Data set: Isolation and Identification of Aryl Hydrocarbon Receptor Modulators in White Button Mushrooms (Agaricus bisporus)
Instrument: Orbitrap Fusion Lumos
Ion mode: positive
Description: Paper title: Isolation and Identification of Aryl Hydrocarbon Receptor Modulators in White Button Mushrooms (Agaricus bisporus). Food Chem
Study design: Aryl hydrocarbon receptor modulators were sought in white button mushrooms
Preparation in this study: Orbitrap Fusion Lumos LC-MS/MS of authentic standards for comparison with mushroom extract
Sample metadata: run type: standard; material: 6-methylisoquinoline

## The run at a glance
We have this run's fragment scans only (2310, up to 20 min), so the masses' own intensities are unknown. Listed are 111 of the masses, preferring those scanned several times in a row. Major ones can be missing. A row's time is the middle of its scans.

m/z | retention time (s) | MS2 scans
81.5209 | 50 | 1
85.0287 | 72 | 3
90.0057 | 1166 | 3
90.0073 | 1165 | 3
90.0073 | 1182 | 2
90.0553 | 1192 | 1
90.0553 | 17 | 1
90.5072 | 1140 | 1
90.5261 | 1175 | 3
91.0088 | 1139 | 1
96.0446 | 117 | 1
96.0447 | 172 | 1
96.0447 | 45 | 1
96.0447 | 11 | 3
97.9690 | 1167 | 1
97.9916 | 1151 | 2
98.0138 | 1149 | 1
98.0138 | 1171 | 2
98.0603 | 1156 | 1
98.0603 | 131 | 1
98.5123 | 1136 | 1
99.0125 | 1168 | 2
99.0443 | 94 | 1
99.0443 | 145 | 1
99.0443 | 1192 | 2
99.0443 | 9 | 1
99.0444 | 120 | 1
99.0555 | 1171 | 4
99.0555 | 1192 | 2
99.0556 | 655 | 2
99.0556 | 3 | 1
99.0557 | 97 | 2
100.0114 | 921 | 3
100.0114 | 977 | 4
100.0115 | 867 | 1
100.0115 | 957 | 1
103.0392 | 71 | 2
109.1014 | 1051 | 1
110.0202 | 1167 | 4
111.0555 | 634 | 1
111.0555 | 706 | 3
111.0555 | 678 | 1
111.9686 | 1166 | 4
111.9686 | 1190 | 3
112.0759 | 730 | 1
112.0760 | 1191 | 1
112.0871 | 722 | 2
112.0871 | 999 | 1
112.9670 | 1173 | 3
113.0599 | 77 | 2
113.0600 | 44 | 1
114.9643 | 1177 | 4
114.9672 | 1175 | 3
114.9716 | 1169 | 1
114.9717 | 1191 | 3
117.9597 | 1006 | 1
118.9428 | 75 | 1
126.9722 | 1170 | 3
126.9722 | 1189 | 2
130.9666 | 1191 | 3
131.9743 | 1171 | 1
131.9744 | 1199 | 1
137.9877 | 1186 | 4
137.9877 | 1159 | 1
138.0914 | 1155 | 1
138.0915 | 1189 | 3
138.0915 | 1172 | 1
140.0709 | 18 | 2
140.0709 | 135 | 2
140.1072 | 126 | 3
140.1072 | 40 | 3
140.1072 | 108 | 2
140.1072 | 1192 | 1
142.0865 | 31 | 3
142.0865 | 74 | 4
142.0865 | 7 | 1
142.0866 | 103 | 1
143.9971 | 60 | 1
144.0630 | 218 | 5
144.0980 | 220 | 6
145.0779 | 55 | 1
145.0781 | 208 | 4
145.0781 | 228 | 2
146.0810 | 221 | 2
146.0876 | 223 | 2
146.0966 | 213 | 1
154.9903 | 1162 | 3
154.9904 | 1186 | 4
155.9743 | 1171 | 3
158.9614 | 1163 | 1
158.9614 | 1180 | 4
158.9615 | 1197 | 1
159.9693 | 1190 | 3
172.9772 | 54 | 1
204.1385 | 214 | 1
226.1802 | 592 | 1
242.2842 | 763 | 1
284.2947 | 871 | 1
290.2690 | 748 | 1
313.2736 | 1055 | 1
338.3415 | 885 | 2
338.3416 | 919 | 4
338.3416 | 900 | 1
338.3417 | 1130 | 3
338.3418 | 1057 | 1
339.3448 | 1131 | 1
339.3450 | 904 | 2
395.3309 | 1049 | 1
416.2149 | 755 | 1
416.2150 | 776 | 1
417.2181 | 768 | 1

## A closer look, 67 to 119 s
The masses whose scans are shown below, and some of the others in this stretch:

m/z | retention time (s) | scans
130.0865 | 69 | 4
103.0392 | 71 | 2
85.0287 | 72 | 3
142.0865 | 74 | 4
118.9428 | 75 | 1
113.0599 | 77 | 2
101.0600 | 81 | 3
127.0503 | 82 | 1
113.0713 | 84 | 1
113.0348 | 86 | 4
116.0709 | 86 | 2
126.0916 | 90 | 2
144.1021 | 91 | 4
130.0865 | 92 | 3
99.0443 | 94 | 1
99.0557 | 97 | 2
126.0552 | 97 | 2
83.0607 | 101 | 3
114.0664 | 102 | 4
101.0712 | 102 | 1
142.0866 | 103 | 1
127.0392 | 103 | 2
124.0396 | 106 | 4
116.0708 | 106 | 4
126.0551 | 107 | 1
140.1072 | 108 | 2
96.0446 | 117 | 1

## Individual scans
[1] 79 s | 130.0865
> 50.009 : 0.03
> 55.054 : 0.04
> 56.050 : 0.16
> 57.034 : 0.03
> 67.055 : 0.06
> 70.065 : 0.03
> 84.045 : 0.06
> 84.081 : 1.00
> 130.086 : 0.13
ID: C6H12NO2+; most likely C6H11NO2 as [M+H]+. No structure assigned.
Assigned peaks:
- m/z 130.086 C6H12NO2+ precursor
- m/z 84.081 C5H10N+ (CH2O2 lost)
- m/z 84.045 C4H6NO+ (C2H6O lost)
- m/z 67.055 C5H7+ (CH5NO2 lost)
- m/z 56.050 C3H6N+ (C3H6O2 lost)
- m/z 55.054 C4H7+ (C2H5NO2 lost)
Candidates for C6H11NO2 [M+H]+, with the chance of each:
- Pipecolic acid, O=C(O)C1CCCCN1 (19%)
- cycloleucine, NC1(C(=O)O)CCCC1 (4%)
- N-Methyl-L-proline, CN1CCCC1C(=O)O (4%)
- none of these (73%)

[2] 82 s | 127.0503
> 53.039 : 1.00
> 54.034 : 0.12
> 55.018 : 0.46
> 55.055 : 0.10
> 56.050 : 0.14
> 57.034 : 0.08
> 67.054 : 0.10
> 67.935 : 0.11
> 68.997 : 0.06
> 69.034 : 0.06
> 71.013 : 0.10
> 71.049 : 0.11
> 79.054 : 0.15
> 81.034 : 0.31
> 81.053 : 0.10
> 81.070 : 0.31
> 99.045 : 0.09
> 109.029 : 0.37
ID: The ion is C5H7N2O2+.
Assigned peaks:
- m/z 71.049 C4H7O+ (CN2O lost)
- m/z 71.013 C3H3O2+ (C2H4N2 lost)
- m/z 69.034 C4H5O+ (CH2N2O lost)
- m/z 68.997 C3HO2+ (C2H6N2 lost)
- m/z 57.034 C3H5O+ (C2H2N2O lost)
- m/z 56.050 C3H6N+ (C2HNO2 lost)
- m/z 55.055 C4H7+ (CN2O2 lost)
- m/z 55.018 C3H3O+ (C2H4N2O lost)
- m/z 54.034 C3H4N+ (C2H3NO2 lost)
- m/z 53.039 C4H5+ (CH2N2O2 lost)

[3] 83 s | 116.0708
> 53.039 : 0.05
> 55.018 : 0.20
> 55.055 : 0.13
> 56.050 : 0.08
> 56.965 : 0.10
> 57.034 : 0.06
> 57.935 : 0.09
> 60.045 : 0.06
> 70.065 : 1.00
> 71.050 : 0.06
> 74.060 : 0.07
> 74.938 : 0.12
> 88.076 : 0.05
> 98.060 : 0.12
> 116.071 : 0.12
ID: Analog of 5-aminolevulinic acid (NCC(=O)CCC(=O)O); mass difference -15.9949, -O. Likely C5H9NO2, observed as [M+H]+. Treat the relationship as a lead only.
Assigned peaks:
- m/z 116.071 C5H10NO2+ precursor
- m/z 98.060 C5H8NO+ (H2O lost)
- m/z 71.050 C4H7O+ (CH3NO lost)
- m/z 70.065 C4H8N+ (CH2O2 lost)
- m/z 60.045 C2H6NO+ (C3H4O lost)
- m/z 57.034 C3H5O+ (C2H5NO lost)
- m/z 56.050 C3H6N+ (C2H4O2 lost)
- m/z 55.055 C4H7+ (CH3NO2 lost)
- m/z 55.018 C3H3O+ (C2H7NO lost)
- m/z 53.039 C4H5+ (CH5NO2 lost)

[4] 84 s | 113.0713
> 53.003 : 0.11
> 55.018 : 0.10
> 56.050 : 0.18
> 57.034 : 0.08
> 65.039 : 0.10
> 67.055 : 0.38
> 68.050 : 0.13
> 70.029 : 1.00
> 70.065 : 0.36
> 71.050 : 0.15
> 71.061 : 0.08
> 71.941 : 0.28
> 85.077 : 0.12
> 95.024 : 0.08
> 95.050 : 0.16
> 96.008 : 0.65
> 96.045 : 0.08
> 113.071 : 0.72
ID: The ion is C5H9N2O+.
Assigned peaks:
- m/z 113.071 C5H9N2O+ precursor
- m/z 96.045 C5H6NO+ (NH3 lost)
- m/z 85.077 C4H9N2+ (CO lost)
- m/z 71.061 C3H7N2+ (C2H2O lost)
- m/z 71.050 C4H7O+ (CH2N2 lost)
- m/z 70.065 C4H8N+ (HNCO lost)
- m/z 70.029 C3H4NO+ (C2H5N lost)
- m/z 68.050 C4H6N+ (CH3NO lost)
- m/z 57.034 C3H5O+ (C2H4N2 lost)
- m/z 56.050 C3H6N+ (C2H3NO lost)
- m/z 55.018 C3H3O+ (C2H6N2 lost)
- m/z 53.003 C3HO+ (C2H8N2 lost)
Candidates for C5H8N2O [M+H]+, with the chance of each:
- 4,5-dimethyl-1,5-dihydroimidazol-2-one, CC1=NC(=O)NC1C (6%)
- 1-ethenylimidazolidin-2-one, C=CN1CCNC1=O (6%)
- 2-methyl-2,3-dihydro-1H-pyrimidin-4-one, CC1NC=CC(=O)N1 (4%)
- none of these (84%)

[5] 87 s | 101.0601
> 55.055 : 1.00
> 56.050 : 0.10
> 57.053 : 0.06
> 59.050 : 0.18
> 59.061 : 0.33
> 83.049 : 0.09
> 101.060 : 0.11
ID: C5H9O2+; most likely C5H8O2 as [M+H]+. No structure assigned.
Assigned peaks:
- m/z 101.060 C5H9O2+ precursor
- m/z 83.049 C5H7O+ (H2O lost)
- m/z 59.050 C3H7O+ (C2H2O lost)
- m/z 55.055 C4H7+ (CH2O2 lost)
Candidates for C5H8O2 [M+H]+, with the chance of each:
- 5-valerolactone, O=C1CCCCO1 (26%)
- Gamma-Valerolactone, CC1CCC(=O)O1 (5%)
- none of these (69%)

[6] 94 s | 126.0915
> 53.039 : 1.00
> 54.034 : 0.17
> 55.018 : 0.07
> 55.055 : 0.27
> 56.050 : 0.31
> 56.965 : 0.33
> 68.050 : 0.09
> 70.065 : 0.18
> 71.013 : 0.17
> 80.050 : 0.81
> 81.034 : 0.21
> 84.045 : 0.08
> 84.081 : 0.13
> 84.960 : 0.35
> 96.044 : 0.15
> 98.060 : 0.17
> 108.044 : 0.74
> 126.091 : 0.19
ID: The ion is C7H12NO+.
Assigned peaks:
- m/z 126.091 C7H12NO+ precursor
- m/z 98.060 C5H8NO+ (C2H4 lost)
- m/z 96.044 C5H6NO+ (C2H6 lost)
- m/z 84.081 C5H10N+ (C2H2O lost)
- m/z 84.045 C4H6NO+ (C3H6 lost)
- m/z 81.034 C5H5O+ (C2H7N lost)
- m/z 80.050 C5H6N+ (C2H6O lost)
- m/z 70.065 C4H8N+ (C3H4O lost)
- m/z 68.050 C4H6N+ (C3H6O lost)
- m/z 56.050 C3H6N+ (C4H6O lost)
- m/z 55.055 C4H7+ (C3H5NO lost)
- m/z 55.018 C3H3O+ (C4H9N lost)
- m/z 54.034 C3H4N+ (C4H8O lost)
- m/z 53.039 C4H5+ (C3H7NO lost)

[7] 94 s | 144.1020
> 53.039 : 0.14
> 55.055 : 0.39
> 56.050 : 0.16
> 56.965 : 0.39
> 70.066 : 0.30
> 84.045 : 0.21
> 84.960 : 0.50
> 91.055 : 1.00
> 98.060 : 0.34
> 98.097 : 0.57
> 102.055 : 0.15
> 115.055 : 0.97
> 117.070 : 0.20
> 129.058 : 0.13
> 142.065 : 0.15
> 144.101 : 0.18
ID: The ion is C7H14NO2+.
Assigned peaks:
- m/z 144.101 C7H14NO2+ precursor
- m/z 102.055 C4H8NO2+ (C3H6 lost)
- m/z 98.097 C6H12N+ (CH2O2 lost)
- m/z 98.060 C5H8NO+ (C2H6O lost)
- m/z 91.055 C7H7+ (2 H2O + NH3 lost)
- m/z 84.045 C4H6NO+ (C3H8O lost)
- m/z 70.066 C4H8N+ (C3H6O2 lost)
- m/z 56.050 C3H6N+ (C4H8O2 lost)
- m/z 55.055 C4H7+ (C3H7NO2 lost)
- m/z 53.039 C4H5+ (C3H9NO2 lost)

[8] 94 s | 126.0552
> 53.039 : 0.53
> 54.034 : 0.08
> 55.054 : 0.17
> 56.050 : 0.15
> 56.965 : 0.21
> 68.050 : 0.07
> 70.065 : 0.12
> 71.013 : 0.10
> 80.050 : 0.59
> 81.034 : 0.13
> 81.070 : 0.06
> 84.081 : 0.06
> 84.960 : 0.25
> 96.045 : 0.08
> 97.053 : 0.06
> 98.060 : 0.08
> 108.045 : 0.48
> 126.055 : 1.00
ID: C6H8NO2+; most likely C6H7NO2 as [M+H]+. No structure assigned.
Assigned peaks:
- m/z 126.055 C6H8NO2+ precursor
- m/z 108.045 C6H6NO+ (H2O lost)
- m/z 98.060 C5H8NO+ (CO lost)
- m/z 96.045 C5H6NO+ (CH2O lost)
- m/z 81.034 C5H5O+ (CH3NO lost)
- m/z 80.050 C5H6N+ (CH2O2 lost)
- m/z 71.013 C3H3O2+ (C3H5N lost)
- m/z 70.065 C4H8N+ (C2O2 lost)
- m/z 68.050 C4H6N+ (C2H2O2 lost)
- m/z 56.050 C3H6N+ (C3H2O2 lost)
- m/z 55.054 C4H7+ (C2HNO2 lost)
- m/z 54.034 C3H4N+ (C3H4O2 lost)
- m/z 53.039 C4H5+ (C2H3NO2 lost)
Candidates for C6H7NO2 [M+H]+, with the chance of each:
- 2-methyl-4H-1,4-oxazepin-5-one, CC1=CNC(=O)C=CO1 (5%)
- 5-hydroxy-2-methyl-3H-pyridin-4-one, CC1=NC=C(O)C(=O)C1 (4%)
- 5-hydroxy-6-methyl-3H-pyridin-4-one, CC1=C(O)C(=O)CC=N1 (3%)
- none of these (88%)

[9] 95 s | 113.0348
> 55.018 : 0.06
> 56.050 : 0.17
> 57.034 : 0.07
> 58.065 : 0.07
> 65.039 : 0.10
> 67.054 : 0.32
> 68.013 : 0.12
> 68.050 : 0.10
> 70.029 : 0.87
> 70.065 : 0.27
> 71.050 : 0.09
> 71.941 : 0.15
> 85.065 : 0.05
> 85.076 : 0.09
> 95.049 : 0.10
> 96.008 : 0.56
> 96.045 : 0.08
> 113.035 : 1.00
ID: C4H5N2O2+; most likely C4H4N2O2 as [M+H]+. No structure assigned.
Assigned peaks:
- m/z 113.035 C4H5N2O2+ precursor
- m/z 96.008 C4H2NO2+ (NH3 lost)
- m/z 70.029 C3H4NO+ (HNCO lost)
- m/z 68.013 C3H2NO+ (CH3NO lost)
- m/z 57.034 C3H5O+ (CN2O lost)
- m/z 55.018 C3H3O+ (CH2N2O lost)
Candidates for C4H4N2O2 [M+H]+, with the chance of each:
- Uracil, O=c1cc[nH]c(=O)[nH]1 (37%)
- none of these (63%)

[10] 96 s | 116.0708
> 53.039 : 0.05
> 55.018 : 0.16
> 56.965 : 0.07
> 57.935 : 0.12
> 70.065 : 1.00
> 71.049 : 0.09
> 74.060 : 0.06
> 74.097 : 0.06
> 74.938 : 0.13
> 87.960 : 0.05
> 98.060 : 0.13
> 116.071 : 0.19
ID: C5H10NO2+; most likely C5H9NO2 as [M+H]+. No structure assigned.
Assigned peaks:
- m/z 116.071 C5H10NO2+ precursor
- m/z 98.060 C5H8NO+ (H2O lost)
- m/z 74.060 C3H8NO+ (C2H2O lost)
- m/z 71.049 C4H7O+ (CH3NO lost)
- m/z 70.065 C4H8N+ (CH2O2 lost)
- m/z 55.018 C3H3O+ (C2H7NO lost)
- m/z 53.039 C4H5+ (CH5NO2 lost)
Candidates for C5H9NO2 [M+H]+, with the chance of each:
- Proline, O=C(O)C1CCCN1 (23%)
- 4-iminopentanoic acid, CC(=N)CCC(=O)O (6%)
- none of these (71%)

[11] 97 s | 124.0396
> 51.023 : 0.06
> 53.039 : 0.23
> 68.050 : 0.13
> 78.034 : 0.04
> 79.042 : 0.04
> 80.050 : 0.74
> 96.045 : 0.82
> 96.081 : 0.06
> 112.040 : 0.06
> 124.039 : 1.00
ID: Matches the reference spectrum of nicotinic acid. Formula C6H5NO2, ion [M+H]+, structure O=C(O)c1cccnc1. Could also be Isonicotinic acid (O=C(O)c1ccncc1).
Assigned peaks:
- m/z 124.039 C6H6NO2+ precursor
- m/z 96.045 C5H6NO+ (CO lost)
- m/z 80.050 C5H6N+ (CO2 lost)
- m/z 78.034 C5H4N+ (CH2O2 lost)
- m/z 68.050 C4H6N+ (C2O2 lost)
- m/z 53.039 C4H5+ (C2HNO2 lost)

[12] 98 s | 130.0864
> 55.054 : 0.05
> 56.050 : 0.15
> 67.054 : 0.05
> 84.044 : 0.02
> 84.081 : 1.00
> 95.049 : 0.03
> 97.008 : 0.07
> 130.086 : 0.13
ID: C6H12NO2+; most likely C6H11NO2 as [M+H]+. No structure assigned. Likely class: Carboxylic acids and derivatives.
Assigned peaks:
- m/z 130.086 C6H12NO2+ precursor
- m/z 84.081 C5H10N+ (CH2O2 lost)
- m/z 67.054 C5H7+ (CH5NO2 lost)
- m/z 56.050 C3H6N+ (C3H6O2 lost)
- m/z 55.054 C4H7+ (C2H5NO2 lost)
Candidates for C6H11NO2 [M+H]+, with the chance of each:
- Pipecolic acid, O=C(O)C1CCCCN1 (19%)
- cycloleucine, NC1(C(=O)O)CCCC1 (4%)
- N-Methyl-L-proline, CN1CCCC1C(=O)O (4%)
- none of these (73%)

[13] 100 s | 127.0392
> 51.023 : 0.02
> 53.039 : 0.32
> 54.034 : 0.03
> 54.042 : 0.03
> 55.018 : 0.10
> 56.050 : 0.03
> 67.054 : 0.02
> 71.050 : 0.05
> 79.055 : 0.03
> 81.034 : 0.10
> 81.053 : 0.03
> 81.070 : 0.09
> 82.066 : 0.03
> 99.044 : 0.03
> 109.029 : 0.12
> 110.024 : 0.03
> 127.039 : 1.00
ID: The ion is C6H7O3+.
Assigned peaks:
- m/z 127.039 C6H7O3+ precursor
- m/z 109.029 C6H5O2+ (H2O lost)
- m/z 99.044 C5H7O2+ (CO lost)
- m/z 81.034 C5H5O+ (CH2O2 lost)
- m/z 71.050 C4H7O+ (C2O2 lost)
- m/z 55.018 C3H3O+ (C3H4O2 lost)
- m/z 53.039 C4H5+ (C2H2O3 lost)
- m/z 51.023 C4H3+ (C2H4O3 lost)

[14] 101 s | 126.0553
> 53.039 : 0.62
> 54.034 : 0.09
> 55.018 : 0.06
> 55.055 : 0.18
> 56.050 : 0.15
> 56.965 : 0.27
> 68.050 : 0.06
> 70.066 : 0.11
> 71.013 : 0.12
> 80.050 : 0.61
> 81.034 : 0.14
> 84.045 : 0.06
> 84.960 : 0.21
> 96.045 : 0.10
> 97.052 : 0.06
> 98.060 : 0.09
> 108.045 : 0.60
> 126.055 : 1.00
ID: C6H8NO2+; most likely C6H7NO2 as [M+H]+. No structure assigned.
Assigned peaks:
- m/z 126.055 C6H8NO2+ precursor
- m/z 108.045 C6H6NO+ (H2O lost)
- m/z 98.060 C5H8NO+ (CO lost)
- m/z 96.045 C5H6NO+ (CH2O lost)
- m/z 84.045 C4H6NO+ (C2H2O lost)
- m/z 81.034 C5H5O+ (CH3NO lost)
- m/z 80.050 C5H6N+ (CH2O2 lost)
- m/z 71.013 C3H3O2+ (C3H5N lost)
- m/z 70.066 C4H8N+ (C2O2 lost)
- m/z 68.050 C4H6N+ (C2H2O2 lost)
- m/z 56.050 C3H6N+ (C3H2O2 lost)
- m/z 55.055 C4H7+ (C2HNO2 lost)
- m/z 55.018 C3H3O+ (C3H5NO lost)
- m/z 54.034 C3H4N+ (C3H4O2 lost)
- m/z 53.039 C4H5+ (C2H3NO2 lost)
Candidates for C6H7NO2 [M+H]+, with the chance of each:
- 2-methyl-4H-1,4-oxazepin-5-one, CC1=CNC(=O)C=CO1 (5%)
- 5-hydroxy-2-methyl-3H-pyridin-4-one, CC1=NC=C(O)C(=O)C1 (4%)
- 5-hydroxy-6-methyl-3H-pyridin-4-one, CC1=C(O)C(=O)CC=N1 (3%)
- none of these (88%)

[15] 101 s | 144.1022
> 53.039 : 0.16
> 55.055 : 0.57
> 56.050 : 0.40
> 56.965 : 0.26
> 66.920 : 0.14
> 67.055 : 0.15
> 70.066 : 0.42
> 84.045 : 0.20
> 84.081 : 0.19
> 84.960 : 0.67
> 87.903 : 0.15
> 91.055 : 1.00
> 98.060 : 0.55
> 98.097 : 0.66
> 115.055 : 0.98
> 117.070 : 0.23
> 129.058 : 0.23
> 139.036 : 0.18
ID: The ion is C7H14NO2+.
Assigned peaks:
- m/z 98.097 C6H12N+ (CH2O2 lost)
- m/z 98.060 C5H8NO+ (C2H6O lost)
- m/z 91.055 C7H7+ (2 H2O + NH3 lost)
- m/z 84.081 C5H10N+ (C2H4O2 lost)
- m/z 84.045 C4H6NO+ (C3H8O lost)
- m/z 70.066 C4H8N+ (C3H6O2 lost)
- m/z 67.055 C5H7+ (C2H7NO2 lost)
- m/z 56.050 C3H6N+ (C4H8O2 lost)
- m/z 55.055 C4H7+ (C3H7NO2 lost)
- m/z 53.039 C4H5+ (C3H9NO2 lost)

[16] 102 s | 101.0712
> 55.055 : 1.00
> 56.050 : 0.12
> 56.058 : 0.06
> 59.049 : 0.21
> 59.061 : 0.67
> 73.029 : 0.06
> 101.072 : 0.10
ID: C4H9N2O+; most likely C4H8N2O as [M+H]+. No structure assigned.

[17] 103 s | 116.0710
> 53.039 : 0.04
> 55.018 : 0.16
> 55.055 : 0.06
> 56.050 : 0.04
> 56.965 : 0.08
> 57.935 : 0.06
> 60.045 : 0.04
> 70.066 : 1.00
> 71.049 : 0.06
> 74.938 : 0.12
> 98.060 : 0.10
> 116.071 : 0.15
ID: Level 3: related to the [M+H]+ ion of 5-aminolevulinic acid, NCC(=O)CCC(=O)O, with -O (-15.9949 Da). Ion C5H10NO2+, neutral C5H9NO2. The scaffold is a hypothesis.
Assigned peaks:
- m/z 116.071 C5H10NO2+ precursor
- m/z 98.060 C5H8NO+ (H2O lost)
- m/z 71.049 C4H7O+ (CH3NO lost)
- m/z 70.066 C4H8N+ (CH2O2 lost)
- m/z 60.045 C2H6NO+ (C3H4O lost)
- m/z 56.050 C3H6N+ (C2H4O2 lost)
- m/z 55.055 C4H7+ (CH3NO2 lost)
- m/z 55.018 C3H3O+ (C2H7NO lost)
- m/z 53.039 C4H5+ (CH5NO2 lost)

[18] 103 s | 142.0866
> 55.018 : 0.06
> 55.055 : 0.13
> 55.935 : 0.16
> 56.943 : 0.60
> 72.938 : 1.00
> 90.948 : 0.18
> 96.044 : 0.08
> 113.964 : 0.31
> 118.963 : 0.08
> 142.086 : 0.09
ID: Ion formula probably C7H12NO2+. Some main peaks are unassigned, so the spectrum may be mixed.

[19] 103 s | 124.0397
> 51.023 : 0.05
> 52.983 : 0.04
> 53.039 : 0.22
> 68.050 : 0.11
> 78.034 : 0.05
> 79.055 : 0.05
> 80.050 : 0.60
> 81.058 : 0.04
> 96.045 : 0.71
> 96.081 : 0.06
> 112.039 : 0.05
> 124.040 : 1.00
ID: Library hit: nicotinic acid; C6H5NO2; [M+H]+; O=C(O)c1cccnc1. Ambiguous: Isonicotinic acid (O=C(O)c1ccncc1) fits too.
Assigned peaks:
- m/z 124.040 C6H6NO2+ precursor
- m/z 96.045 C5H6NO+ (CO lost)
- m/z 80.050 C5H6N+ (CO2 lost)
- m/z 78.034 C5H4N+ (CH2O2 lost)
- m/z 68.050 C4H6N+ (C2O2 lost)
- m/z 53.039 C4H5+ (C2HNO2 lost)

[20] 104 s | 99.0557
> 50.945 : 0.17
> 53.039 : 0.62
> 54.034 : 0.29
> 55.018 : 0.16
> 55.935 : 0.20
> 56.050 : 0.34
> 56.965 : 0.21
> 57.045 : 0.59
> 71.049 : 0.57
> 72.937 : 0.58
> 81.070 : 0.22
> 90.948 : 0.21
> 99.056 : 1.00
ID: C4H7N2O+; most likely C4H6N2O as [M+H]+. No structure assigned.

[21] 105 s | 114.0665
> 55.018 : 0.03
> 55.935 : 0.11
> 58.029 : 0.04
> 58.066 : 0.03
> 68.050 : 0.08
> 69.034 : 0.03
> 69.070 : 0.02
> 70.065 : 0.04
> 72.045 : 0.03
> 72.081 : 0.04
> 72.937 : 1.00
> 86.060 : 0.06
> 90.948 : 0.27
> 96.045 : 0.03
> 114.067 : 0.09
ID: Ion formula probably C4H8N3O+. This scan alone may not settle the call. Some main peaks are unassigned, so the spectrum may be mixed.

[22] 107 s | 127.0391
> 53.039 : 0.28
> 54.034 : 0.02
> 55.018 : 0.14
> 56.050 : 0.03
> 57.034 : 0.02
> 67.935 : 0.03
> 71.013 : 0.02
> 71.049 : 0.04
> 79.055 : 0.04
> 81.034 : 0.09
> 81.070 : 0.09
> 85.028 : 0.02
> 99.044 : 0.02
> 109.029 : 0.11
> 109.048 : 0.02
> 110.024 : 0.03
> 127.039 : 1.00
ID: The ion is C6H7O3+.
Assigned peaks:
- m/z 127.039 C6H7O3+ precursor
- m/z 109.029 C6H5O2+ (H2O lost)
- m/z 99.044 C5H7O2+ (CO lost)
- m/z 85.028 C4H5O2+ (C2H2O lost)
- m/z 81.034 C5H5O+ (CH2O2 lost)
- m/z 71.049 C4H7O+ (C2O2 lost)
- m/z 71.013 C3H3O2+ (C3H4O lost)
- m/z 57.034 C3H5O+ (C3H2O2 lost)
- m/z 55.018 C3H3O+ (C3H4O2 lost)
- m/z 53.039 C4H5+ (C2H2O3 lost)

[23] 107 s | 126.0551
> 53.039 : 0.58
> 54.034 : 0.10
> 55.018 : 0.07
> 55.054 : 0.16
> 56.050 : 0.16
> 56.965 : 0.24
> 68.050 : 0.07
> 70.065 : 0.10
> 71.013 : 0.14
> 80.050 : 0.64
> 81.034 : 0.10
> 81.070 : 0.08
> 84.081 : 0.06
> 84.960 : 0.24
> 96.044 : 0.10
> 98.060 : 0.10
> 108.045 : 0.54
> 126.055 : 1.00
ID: C6H8NO2+; most likely C6H7NO2 as [M+H]+. No structure assigned.
Assigned peaks:
- m/z 126.055 C6H8NO2+ precursor
- m/z 108.045 C6H6NO+ (H2O lost)
- m/z 98.060 C5H8NO+ (CO lost)
- m/z 96.044 C5H6NO+ (CH2O lost)
- m/z 81.034 C5H5O+ (CH3NO lost)
- m/z 80.050 C5H6N+ (CH2O2 lost)
- m/z 71.013 C3H3O2+ (C3H5N lost)
- m/z 70.065 C4H8N+ (C2O2 lost)
- m/z 68.050 C4H6N+ (C2H2O2 lost)
- m/z 56.050 C3H6N+ (C3H2O2 lost)
- m/z 55.054 C4H7+ (C2HNO2 lost)
- m/z 55.018 C3H3O+ (C3H5NO lost)
- m/z 54.034 C3H4N+ (C3H4O2 lost)
- m/z 53.039 C4H5+ (C2H3NO2 lost)
Candidates for C6H7NO2 [M+H]+, with the chance of each:
- 2-methyl-4H-1,4-oxazepin-5-one, CC1=CNC(=O)C=CO1 (5%)
- 5-hydroxy-2-methyl-3H-pyridin-4-one, CC1=NC=C(O)C(=O)C1 (4%)
- 5-hydroxy-6-methyl-3H-pyridin-4-one, CC1=C(O)C(=O)CC=N1 (3%)
- none of these (88%)

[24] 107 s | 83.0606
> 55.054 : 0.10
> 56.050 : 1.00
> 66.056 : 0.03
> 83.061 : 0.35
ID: C4H7N2+; most likely C4H6N2 as [M+H]+. No structure assigned.
Assigned peaks:
- m/z 83.061 C4H7N2+ precursor
- m/z 56.050 C3H6N+ (HCN lost)
Candidates for C4H6N2 [M+H]+, with the chance of each:
- Fomepizole, Cc1cn[nH]c1 (34%)
- 4-methylimidazole, Cc1cnc[nH]1 (5%)
- 1-Methylimidazole, Cn1ccnc1 (5%)
- none of these (56%)

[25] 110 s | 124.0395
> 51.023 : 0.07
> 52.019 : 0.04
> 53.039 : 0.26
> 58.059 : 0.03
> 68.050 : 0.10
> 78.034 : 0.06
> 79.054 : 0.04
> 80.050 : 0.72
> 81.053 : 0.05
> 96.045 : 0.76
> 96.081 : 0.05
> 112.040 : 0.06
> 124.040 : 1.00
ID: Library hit: nicotinic acid; C6H5NO2; [M+H]+; O=C(O)c1cccnc1. Ambiguous: Isonicotinic acid (O=C(O)c1ccncc1) fits too.
Assigned peaks:
- m/z 124.040 C6H6NO2+ precursor
- m/z 96.045 C5H6NO+ (CO lost)
- m/z 80.050 C5H6N+ (CO2 lost)
- m/z 78.034 C5H4N+ (CH2O2 lost)
- m/z 68.050 C4H6N+ (C2O2 lost)
- m/z 53.039 C4H5+ (C2HNO2 lost)
- m/z 52.019 C3H2N+ (C3H4O2 lost)

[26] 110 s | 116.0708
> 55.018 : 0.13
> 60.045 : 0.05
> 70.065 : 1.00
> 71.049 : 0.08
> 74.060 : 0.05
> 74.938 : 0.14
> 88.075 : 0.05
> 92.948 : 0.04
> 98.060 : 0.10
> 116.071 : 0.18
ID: C5H10NO2+; most likely C5H9NO2 as [M+H]+. No structure assigned.
Assigned peaks:
- m/z 116.071 C5H10NO2+ precursor
- m/z 98.060 C5H8NO+ (H2O lost)
- m/z 88.075 C4H10NO+ (CO lost)
- m/z 74.060 C3H8NO+ (C2H2O lost)
- m/z 71.049 C4H7O+ (CH3NO lost)
- m/z 70.065 C4H8N+ (CH2O2 lost)
- m/z 60.045 C2H6NO+ (C3H4O lost)
- m/z 55.018 C3H3O+ (C2H7NO lost)
Candidates for C5H9NO2 [M+H]+, with the chance of each:
- Proline, O=C(O)C1CCCN1 (23%)
- 4-iminopentanoic acid, CC(=N)CCC(=O)O (6%)
- none of these (71%)

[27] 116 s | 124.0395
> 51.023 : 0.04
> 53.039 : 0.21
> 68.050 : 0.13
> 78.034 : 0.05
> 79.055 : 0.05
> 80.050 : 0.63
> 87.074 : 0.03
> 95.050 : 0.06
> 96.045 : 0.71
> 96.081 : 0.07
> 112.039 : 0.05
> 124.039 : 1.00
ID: C6H5NO2, seen as [M+H]+. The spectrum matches nicotinic acid, O=C(O)c1cccnc1 (MSI level 2). The isomer Isonicotinic acid (O=C(O)c1ccncc1) fits about as well.
Assigned peaks:
- m/z 124.039 C6H6NO2+ precursor
- m/z 96.045 C5H6NO+ (CO lost)
- m/z 80.050 C5H6N+ (CO2 lost)
- m/z 78.034 C5H4N+ (CH2O2 lost)
- m/z 68.050 C4H6N+ (C2O2 lost)
- m/z 53.039 C4H5+ (C2HNO2 lost)

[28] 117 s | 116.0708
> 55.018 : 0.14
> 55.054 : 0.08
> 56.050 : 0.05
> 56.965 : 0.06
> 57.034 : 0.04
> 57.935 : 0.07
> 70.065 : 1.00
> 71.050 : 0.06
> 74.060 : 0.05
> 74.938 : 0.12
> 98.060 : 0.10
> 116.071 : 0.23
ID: C5H10NO2+; most likely C5H9NO2 as [M+H]+. No structure assigned.
Assigned peaks:
- m/z 116.071 C5H10NO2+ precursor
- m/z 98.060 C5H8NO+ (H2O lost)
- m/z 74.060 C3H8NO+ (C2H2O lost)
- m/z 71.050 C4H7O+ (CH3NO lost)
- m/z 70.065 C4H8N+ (CH2O2 lost)
- m/z 57.034 C3H5O+ (C2H5NO lost)
- m/z 56.050 C3H6N+ (C2H4O2 lost)
- m/z 55.054 C4H7+ (CH3NO2 lost)
- m/z 55.018 C3H3O+ (C2H7NO lost)
Candidates for C5H9NO2 [M+H]+, with the chance of each:
- Proline, O=C(O)C1CCCN1 (23%)
- 4-iminopentanoic acid, CC(=N)CCC(=O)O (6%)
- none of these (71%)

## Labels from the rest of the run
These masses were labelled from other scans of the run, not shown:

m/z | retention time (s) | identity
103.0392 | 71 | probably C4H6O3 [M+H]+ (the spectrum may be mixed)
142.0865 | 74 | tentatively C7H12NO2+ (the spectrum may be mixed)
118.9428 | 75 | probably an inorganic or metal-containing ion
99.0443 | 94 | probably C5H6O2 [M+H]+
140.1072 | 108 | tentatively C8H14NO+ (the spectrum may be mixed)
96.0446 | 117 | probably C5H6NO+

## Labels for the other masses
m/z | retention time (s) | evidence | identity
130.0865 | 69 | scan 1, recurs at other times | probably C6H11NO2 [M+H]+ (perhaps background, or a peak's tail)
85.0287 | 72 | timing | probably [M+H-H2O]+ of the molecule that gives 103.0392 (C4H6O3)
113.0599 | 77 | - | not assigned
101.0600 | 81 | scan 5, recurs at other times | probably C5H8O2 [M+H]+ (perhaps background, or a peak's tail)
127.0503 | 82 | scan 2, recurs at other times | C5H7N2O2+ (perhaps background, or a peak's tail)
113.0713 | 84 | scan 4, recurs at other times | C5H9N2O+ (perhaps background, or a peak's tail)
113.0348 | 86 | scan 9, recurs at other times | probably C4H4N2O2 [M+H]+ (perhaps background, or a peak's tail)
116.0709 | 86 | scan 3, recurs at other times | probably C5H9NO2 [M+H]+ (perhaps background, or a peak's tail)
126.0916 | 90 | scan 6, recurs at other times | C7H12NO+ (perhaps background, or a peak's tail)
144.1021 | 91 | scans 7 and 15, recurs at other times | C7H14NO2+ (perhaps background, or a peak's tail)
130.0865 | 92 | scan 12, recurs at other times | probably C6H11NO2 [M+H]+ (perhaps background, or a peak's tail)
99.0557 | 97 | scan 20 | probably C4H6N2O [M+H]+
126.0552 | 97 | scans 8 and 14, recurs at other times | probably C6H7NO2 [M+H]+ (perhaps background, or a peak's tail)
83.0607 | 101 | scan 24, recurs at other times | probably C4H6N2 [M+H]+ (perhaps background, or a peak's tail)
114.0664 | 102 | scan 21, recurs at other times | tentatively C4H8N3O+ (the spectrum may be mixed) (perhaps background, or a peak's tail)
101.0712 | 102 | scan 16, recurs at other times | probably C4H8N2O [M+H]+ (perhaps background, or a peak's tail)
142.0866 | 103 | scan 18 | tentatively C7H12NO2+ (the spectrum may be mixed)
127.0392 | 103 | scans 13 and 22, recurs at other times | C6H7O3+ (perhaps background, or a peak's tail)
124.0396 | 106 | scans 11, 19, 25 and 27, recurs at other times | putatively nicotinic acid or an isomer, C6H5NO2 [M+H]+ (perhaps background, or a peak's tail)
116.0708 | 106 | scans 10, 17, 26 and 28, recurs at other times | probably C5H9NO2 [M+H]+ (perhaps background, or a peak's tail)
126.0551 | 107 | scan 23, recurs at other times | probably C6H7NO2 [M+H]+ (perhaps background, or a peak's tail)

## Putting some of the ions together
- At 71 s, 2 masses probably come from one molecule, C4H6O3: 103.0392 [M+H]+ and 85.0287 [M+H-H2O]+.